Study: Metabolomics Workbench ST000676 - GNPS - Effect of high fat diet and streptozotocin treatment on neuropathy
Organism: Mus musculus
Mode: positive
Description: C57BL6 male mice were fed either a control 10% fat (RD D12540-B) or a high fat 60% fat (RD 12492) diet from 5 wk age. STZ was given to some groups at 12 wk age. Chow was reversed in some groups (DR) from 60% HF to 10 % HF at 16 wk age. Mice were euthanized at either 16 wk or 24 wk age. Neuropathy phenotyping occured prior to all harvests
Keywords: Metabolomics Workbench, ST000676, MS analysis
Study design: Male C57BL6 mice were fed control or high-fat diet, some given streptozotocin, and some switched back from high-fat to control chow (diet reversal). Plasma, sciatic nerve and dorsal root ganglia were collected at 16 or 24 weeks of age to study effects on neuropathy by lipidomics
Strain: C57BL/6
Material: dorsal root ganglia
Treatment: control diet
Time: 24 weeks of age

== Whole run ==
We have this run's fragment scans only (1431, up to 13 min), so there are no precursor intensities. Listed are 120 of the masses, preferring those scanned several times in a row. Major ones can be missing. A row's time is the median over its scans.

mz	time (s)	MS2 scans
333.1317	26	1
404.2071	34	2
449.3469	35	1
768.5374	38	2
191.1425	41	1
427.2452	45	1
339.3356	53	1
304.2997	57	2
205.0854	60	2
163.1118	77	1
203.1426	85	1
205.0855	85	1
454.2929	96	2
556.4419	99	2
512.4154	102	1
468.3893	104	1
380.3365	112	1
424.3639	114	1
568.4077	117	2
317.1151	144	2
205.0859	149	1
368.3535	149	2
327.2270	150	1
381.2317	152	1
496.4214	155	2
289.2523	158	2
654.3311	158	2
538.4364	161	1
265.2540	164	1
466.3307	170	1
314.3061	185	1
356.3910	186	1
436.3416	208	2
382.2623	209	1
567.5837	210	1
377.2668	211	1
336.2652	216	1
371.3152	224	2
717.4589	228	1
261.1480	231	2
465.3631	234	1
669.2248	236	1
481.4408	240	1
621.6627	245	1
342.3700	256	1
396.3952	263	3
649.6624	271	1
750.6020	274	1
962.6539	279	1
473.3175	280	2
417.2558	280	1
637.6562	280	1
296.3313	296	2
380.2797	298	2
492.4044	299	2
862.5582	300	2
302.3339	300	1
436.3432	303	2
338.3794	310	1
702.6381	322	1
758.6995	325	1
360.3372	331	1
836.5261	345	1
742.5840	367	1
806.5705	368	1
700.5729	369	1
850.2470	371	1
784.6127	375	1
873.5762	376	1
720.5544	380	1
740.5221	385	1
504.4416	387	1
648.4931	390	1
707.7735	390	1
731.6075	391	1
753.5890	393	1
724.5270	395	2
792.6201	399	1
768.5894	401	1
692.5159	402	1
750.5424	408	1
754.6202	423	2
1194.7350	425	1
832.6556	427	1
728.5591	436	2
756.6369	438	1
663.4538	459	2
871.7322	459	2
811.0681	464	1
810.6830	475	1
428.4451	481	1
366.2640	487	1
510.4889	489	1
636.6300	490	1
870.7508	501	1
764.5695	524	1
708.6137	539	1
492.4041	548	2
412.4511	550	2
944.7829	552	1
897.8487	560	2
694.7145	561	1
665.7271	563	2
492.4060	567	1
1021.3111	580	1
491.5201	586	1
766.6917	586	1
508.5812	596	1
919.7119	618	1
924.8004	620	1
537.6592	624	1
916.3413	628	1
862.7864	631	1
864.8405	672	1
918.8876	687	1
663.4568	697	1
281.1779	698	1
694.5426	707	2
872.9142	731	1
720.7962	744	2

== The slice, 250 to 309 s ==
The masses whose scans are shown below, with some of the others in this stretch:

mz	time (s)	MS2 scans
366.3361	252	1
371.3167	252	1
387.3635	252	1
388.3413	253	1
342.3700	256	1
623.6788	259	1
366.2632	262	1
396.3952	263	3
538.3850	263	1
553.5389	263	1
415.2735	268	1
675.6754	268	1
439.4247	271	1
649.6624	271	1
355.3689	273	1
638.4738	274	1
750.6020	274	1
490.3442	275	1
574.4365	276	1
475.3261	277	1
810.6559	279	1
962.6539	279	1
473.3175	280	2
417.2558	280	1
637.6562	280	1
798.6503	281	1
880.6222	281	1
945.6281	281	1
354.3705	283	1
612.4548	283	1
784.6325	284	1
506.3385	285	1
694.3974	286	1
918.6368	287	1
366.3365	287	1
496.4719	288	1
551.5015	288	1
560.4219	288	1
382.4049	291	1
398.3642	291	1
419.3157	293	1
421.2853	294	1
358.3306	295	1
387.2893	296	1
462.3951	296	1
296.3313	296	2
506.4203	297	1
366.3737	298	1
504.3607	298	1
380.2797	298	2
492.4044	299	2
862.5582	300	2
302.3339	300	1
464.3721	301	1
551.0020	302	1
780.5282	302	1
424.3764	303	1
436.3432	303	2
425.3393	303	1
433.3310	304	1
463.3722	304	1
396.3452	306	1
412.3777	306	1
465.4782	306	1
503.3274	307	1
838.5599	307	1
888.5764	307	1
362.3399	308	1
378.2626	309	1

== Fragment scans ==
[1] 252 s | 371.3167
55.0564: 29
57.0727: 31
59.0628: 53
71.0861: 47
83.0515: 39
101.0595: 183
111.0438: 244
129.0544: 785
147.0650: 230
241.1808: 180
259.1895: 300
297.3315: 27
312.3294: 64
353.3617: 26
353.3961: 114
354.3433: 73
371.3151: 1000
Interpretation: Level 3: C22H42O4 | [M+H]+ | Di(2-ethylhexyl) adipate or isomer | CCCCC(CC)COC(=O)CCCCC(=O)OCC(CC)CCCC. Belongs to Lipids and lipid-like molecules / Fatty Acyls.
Peak assignments: 371.3151 = precursor | 259.1895 = C14H27O4+ | 241.1808 = C14H25O3+ | 147.0650 = C6H11O4+ | 129.0544 = C6H9O3+ | 111.0438 = C6H7O2+ | 101.0595 = C5H9O2+ | 71.0861 = C5H11+

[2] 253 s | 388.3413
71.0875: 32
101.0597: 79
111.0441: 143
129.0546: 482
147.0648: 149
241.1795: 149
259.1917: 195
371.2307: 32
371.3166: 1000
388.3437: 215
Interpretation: Comes out with scan 1, and together they fit one molecule, C22H42O4, as [M+H]+ there and [M+NH4]+ here. The ion is then C22H46NO4+.
Peak assignments: 388.3437 = precursor | 371.3166 = C22H43O4+ (loss of NH3) | 259.1917 = C14H27O4+ | 147.0648 = C6H11O4+ | 129.0546 = C6H9O3+ | 111.0441 = C6H7O2+ | 101.0597 = C5H9O2+

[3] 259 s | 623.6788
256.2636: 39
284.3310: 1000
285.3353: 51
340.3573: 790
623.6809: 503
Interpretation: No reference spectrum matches. Ranked ion formulas (unconfirmed): C41H87N2O+ 0.14.

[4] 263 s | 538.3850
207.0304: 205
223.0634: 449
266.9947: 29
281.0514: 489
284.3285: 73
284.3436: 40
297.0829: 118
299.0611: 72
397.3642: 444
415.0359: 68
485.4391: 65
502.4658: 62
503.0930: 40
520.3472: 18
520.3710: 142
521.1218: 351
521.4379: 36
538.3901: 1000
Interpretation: LPE 22:0, C27H56NO7P, [M+H]+; lysophosphatidylethanolamine by its class-specific fragments.

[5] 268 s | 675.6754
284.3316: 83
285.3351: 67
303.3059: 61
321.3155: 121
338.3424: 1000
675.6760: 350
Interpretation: Ion formula C44H87N2O2+; adduct and structure open. (p = 0.98). Likely class: Fatty Acyls.
Peak assignments: 675.6760 = precursor | 338.3424 = C22H44NO+ | 321.3155 = C22H41O+ | 303.3059 = C22H39+ | 284.3316 = C19H42N+

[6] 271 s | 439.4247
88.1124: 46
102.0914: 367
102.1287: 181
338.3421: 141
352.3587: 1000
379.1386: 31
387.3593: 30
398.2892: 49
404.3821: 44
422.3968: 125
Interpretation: Best ion formula, uncertain: C27H55N2O2+. (p = 0.54).
Peak assignments: 422.3968 = C27H52NO2+ (loss of NH3) | 352.3587 = C23H46NO+ (loss of C4H9NO) | 338.3421 = C22H44NO+ | 102.1287 = C6H16N+ | 102.0914 = C5H12NO+ | 88.1124 = C5H14N+

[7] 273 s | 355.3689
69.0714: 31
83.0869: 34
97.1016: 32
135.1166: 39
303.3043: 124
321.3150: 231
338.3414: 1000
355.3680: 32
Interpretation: Best ion formula, uncertain: C22H47N2O+. (p = 0.81).
Peak assignments: 355.3680 = precursor | 338.3414 = C22H44NO+ (loss of NH3)

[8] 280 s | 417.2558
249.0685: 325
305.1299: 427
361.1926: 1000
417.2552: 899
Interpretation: Likely formula C25H37O3P ([M+H]+, ion C25H38O3P+). (p = 0.90). Likely class: Benzene and substituted derivatives.
Ranked candidates for C25H37O3P [M+H]+: CC(C)(C)c1ccc(OP(C)(=O)Oc2ccc(C(C)(C)C)cc2C(C)(C)C)cc1 (in silico) 0.08 | Cc1ccc(OP(O)Oc2ccc(C(C)(C)C)cc2C(C)(C)C)c(C(C)(C)C)c1 0.05 | Cc1cc(C(C)(C)C)ccc1OP(O)Oc1ccc(C(C)(C)C)cc1C(C)(C)C 0.04 | none of these 0.83
Peak assignments: 417.2552 = precursor | 361.1926 = C21H30O3P+ (loss of C4H8) | 305.1299 = C17H22O3P+ | 249.0685 = C13H14O3P+

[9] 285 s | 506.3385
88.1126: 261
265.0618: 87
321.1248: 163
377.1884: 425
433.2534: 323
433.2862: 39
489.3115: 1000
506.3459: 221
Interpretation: Best ion formula, uncertain: C29H49NO4P+. (p = 0.76).
Peak assignments: 489.3115 = C29H46O4P+ (loss of NH3) | 377.1884 = C21H30O4P+ | 321.1248 = C17H22O4P+ | 265.0618 = C13H14O4P+

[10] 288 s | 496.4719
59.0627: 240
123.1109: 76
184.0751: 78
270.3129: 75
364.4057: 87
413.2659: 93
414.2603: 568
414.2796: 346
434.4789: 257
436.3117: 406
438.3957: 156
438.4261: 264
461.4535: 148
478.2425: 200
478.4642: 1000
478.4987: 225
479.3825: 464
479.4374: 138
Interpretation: Best ion formula, uncertain: C31H62NO3+.

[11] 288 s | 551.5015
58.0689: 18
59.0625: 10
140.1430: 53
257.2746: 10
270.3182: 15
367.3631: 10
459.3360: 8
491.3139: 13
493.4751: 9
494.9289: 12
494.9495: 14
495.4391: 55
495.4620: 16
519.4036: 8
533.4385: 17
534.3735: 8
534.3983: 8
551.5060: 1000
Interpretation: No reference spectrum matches. No confident formula. Mass differences fit C4H8 to 495.4391. Small ions: 140.1430 C9H18N+.

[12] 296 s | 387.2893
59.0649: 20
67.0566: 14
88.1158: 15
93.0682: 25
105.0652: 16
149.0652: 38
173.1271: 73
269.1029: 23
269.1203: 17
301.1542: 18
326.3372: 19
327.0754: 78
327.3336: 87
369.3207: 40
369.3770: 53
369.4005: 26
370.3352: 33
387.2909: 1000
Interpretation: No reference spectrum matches. No confident formula. Small ions: 105.0652 C3H9N2O2+.

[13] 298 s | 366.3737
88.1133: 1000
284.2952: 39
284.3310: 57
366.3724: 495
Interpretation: Best ion formula, uncertain: C24H48NO+. A better scan would help confirm this.

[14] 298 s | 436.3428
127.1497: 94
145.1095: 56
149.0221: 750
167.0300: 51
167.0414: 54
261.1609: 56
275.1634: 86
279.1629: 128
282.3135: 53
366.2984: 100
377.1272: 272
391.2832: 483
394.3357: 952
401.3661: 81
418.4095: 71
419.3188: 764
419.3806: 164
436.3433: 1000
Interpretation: Best ion formula, uncertain: C26H46NO4+.

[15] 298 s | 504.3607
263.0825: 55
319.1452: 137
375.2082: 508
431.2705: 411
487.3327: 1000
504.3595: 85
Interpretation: Best ion formula, uncertain: C30H51NO3P+. This ion alone may not settle the call. (p = 0.86).
Peak assignments: 504.3595 = precursor | 487.3327 = C30H48O3P+ (loss of NH3) | 431.2705 = C26H40O3P+ (loss of C4H11N) | 375.2082 = C22H32O3P+ | 319.1452 = C18H24O3P+ | 263.0825 = C14H16O3P+

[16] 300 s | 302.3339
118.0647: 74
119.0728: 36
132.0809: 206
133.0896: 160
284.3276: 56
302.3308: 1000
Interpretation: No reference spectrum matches. No confident formula.

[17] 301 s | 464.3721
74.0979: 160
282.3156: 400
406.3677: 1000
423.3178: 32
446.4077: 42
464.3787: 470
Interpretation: Best ion formula, uncertain: C28H50NO4+. A better scan would help confirm this. (p = 0.71).
Peak assignments: 464.3787 = precursor | 406.3677 = C26H48NO2+ (loss of C2H2O2) | 282.3156 = C19H40N+

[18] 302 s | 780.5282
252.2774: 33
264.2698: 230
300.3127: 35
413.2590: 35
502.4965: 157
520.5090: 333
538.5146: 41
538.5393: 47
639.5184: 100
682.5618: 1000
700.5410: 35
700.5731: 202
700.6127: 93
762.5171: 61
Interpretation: Likely formula C40H77NO11S ([M+H]+, ion C40H78NO11S+). (p = 0.95). Likely class: Sphingolipids.
Peak assignments: 762.5171 = C40H76NO10S+ (loss of H2O) | 700.5731 = C40H78NO8+ (loss of SO3) | 682.5618 = C40H76NO7+ (loss of H2O4S) | 639.5184 = C38H71O7+ | 538.5393 = C35H72NS+ | 520.5090 = C34H66NO2+ | 502.4965 = C34H64NO+ | 264.2698 = C18H34N+

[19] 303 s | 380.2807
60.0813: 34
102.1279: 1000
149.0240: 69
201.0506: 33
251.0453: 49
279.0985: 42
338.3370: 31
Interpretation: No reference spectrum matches. Ranked ion formulas (unconfirmed): C22H38NO4+ 0.56. If right, neutral C22H37NO4, [M+H]+. If C22H38NO4+: assigned ions: 149.0240 C8H5O3+, 102.1279 C6H16N+.

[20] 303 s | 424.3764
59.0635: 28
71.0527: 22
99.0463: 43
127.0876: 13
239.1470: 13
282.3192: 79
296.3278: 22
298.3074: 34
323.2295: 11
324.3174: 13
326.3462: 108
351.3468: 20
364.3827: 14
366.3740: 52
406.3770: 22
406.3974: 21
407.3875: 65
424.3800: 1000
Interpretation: Best ion formula, uncertain: C26H50NO3+. A better scan would help confirm this.

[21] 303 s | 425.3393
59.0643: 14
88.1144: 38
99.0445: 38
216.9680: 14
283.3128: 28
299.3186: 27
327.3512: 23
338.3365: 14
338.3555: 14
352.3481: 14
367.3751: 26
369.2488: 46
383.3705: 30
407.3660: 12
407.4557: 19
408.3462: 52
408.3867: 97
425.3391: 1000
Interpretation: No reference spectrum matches. No confident formula. Small ions: 99.0445 C5H7O2+.

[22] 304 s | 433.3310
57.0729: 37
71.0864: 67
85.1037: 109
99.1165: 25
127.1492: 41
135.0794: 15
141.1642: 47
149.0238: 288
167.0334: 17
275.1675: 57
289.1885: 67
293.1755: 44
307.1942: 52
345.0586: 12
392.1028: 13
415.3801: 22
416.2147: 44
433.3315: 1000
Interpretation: Likely formula C27H44O4 ([M+H]+, ion C27H45O4+). (p = 0.92). Likely class: Benzene and substituted derivatives. A better scan would help confirm this.
Ranked candidates for C27H44O4 [M+H]+: 2-O-decyl 1-O-nonyl benzene-1,2-dicarboxylate, CCCCCCCCCCOC(=O)c1ccccc1C(=O)OCCCCCCCCC 0.13 | none of these 0.87
Peak assignments: 433.3315 = precursor | 293.1755 = C17H25O4+ | 167.0334 = C8H7O4+ | 149.0238 = C8H5O3+ | 141.1642 = C10H21+ | 127.1492 = C9H19+ | 99.1165 = C7H15+ | 71.0864 = C5H11+

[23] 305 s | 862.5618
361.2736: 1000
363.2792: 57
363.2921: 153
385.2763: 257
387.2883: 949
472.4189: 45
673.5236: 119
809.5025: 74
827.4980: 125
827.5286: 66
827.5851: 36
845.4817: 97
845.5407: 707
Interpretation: Ion formula C48H81NO10P+; adduct and structure open. (p = 0.98). Likely class: Glycerophospholipids.
Peak assignments: 387.2883 = C25H39O3+ | 361.2736 = C23H37O3+

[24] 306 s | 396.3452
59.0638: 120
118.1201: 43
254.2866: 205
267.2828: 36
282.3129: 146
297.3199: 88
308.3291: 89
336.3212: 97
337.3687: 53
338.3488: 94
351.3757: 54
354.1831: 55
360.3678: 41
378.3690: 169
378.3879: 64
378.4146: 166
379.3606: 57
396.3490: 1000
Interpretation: Best ion formula, uncertain: C24H46NO3+. A better scan would help confirm this.

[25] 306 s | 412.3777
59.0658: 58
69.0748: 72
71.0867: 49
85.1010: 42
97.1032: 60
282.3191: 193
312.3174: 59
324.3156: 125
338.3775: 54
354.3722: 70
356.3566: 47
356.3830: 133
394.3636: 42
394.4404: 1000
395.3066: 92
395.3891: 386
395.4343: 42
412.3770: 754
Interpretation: Best ion formula, uncertain: C25H50NO3+. A better scan would help confirm this.

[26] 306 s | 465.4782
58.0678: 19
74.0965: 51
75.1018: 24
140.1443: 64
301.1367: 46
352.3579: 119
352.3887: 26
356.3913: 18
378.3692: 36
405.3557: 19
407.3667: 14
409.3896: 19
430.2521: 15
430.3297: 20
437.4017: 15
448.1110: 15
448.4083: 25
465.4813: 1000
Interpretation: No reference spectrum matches. Ranked ion formulas (unconfirmed): C30H61N2O+ 0.12. Small ions: 140.1443 C9H18N+, 74.0965 C4H12N+.

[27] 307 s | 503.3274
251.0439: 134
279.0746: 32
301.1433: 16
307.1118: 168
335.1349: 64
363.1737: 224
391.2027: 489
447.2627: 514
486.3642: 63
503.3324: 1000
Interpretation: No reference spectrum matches. Ranked ion formulas (unconfirmed): C32H43N2O3+ 0.15. Mass differences fit C4H8 to 447.2627.

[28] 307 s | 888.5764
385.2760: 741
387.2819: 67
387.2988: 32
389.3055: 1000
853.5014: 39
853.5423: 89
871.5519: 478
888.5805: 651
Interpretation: Ion formula C50H83NO10P+; adduct and structure open. (p = 0.99).
Peak assignments: 888.5805 = precursor | 871.5519 = C50H80O10P+ (loss of NH3) | 853.5423 = C50H78O9P+ (loss of H2O + NH3) | 389.3055 = C25H41O3+

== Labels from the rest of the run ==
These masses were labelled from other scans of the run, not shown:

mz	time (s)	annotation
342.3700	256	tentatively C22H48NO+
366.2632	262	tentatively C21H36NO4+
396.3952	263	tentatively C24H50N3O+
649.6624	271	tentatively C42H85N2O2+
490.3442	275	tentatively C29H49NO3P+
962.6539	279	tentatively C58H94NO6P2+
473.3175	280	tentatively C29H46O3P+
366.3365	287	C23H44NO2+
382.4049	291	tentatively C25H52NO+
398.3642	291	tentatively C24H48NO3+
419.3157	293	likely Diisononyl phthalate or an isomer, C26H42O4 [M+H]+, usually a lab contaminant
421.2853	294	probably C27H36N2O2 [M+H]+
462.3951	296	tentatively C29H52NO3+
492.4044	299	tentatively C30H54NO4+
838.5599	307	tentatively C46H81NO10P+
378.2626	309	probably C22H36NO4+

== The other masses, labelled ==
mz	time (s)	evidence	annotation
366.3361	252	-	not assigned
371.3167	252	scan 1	tentatively Di(2-ethylhexyl) adipate or an isomer, C22H42O4 [M+H]+, usually a lab contaminant
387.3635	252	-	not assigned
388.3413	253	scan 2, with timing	probably [M+NH4]+ of the molecule that gives 371.3167 (tentatively Di(2-ethylhexyl) adipate or an isomer), usually a lab contaminant
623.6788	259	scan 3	not assigned
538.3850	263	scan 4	LPE 22:0, C27H56NO7P [M+H]+
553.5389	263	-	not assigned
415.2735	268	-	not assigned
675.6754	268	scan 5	C44H87N2O2+
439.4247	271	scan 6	tentatively C27H55N2O2+
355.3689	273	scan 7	tentatively C22H47N2O+
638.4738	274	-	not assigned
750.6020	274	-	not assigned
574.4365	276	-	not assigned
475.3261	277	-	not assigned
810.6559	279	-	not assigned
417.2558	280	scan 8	probably C25H37O3P [M+H]+
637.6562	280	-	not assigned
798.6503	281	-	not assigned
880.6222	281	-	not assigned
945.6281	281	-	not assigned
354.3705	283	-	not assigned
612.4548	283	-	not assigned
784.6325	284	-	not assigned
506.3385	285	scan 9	tentatively C29H49NO4P+
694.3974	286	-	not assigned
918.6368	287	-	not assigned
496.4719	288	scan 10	tentatively C31H62NO3+
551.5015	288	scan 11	not assigned
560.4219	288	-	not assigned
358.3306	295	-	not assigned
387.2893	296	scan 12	not assigned
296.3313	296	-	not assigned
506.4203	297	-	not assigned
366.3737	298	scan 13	tentatively C24H48NO+
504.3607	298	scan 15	tentatively C30H51NO3P+
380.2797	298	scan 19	not assigned
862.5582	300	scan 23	C48H81NO10P+
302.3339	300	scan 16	not assigned
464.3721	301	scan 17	tentatively C28H50NO4+
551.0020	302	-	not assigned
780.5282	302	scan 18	probably C40H77NO11S [M+H]+
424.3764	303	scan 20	tentatively C26H50NO3+
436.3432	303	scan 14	tentatively C26H46NO4+
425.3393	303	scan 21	not assigned
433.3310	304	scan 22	probably C27H44O4 [M+H]+
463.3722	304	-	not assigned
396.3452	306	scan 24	tentatively C24H46NO3+
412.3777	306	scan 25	tentatively C25H50NO3+
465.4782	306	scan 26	not assigned
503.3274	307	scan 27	not assigned
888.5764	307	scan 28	C50H83NO10P+
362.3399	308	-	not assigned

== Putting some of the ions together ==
- At 252 s, 2 masses probably come from one molecule, tentatively Di(2-ethylhexyl) adipate or an isomer (C22H42O4), usually a lab contaminant: 371.3167 [M+H]+ and 388.3413 [M+NH4]+.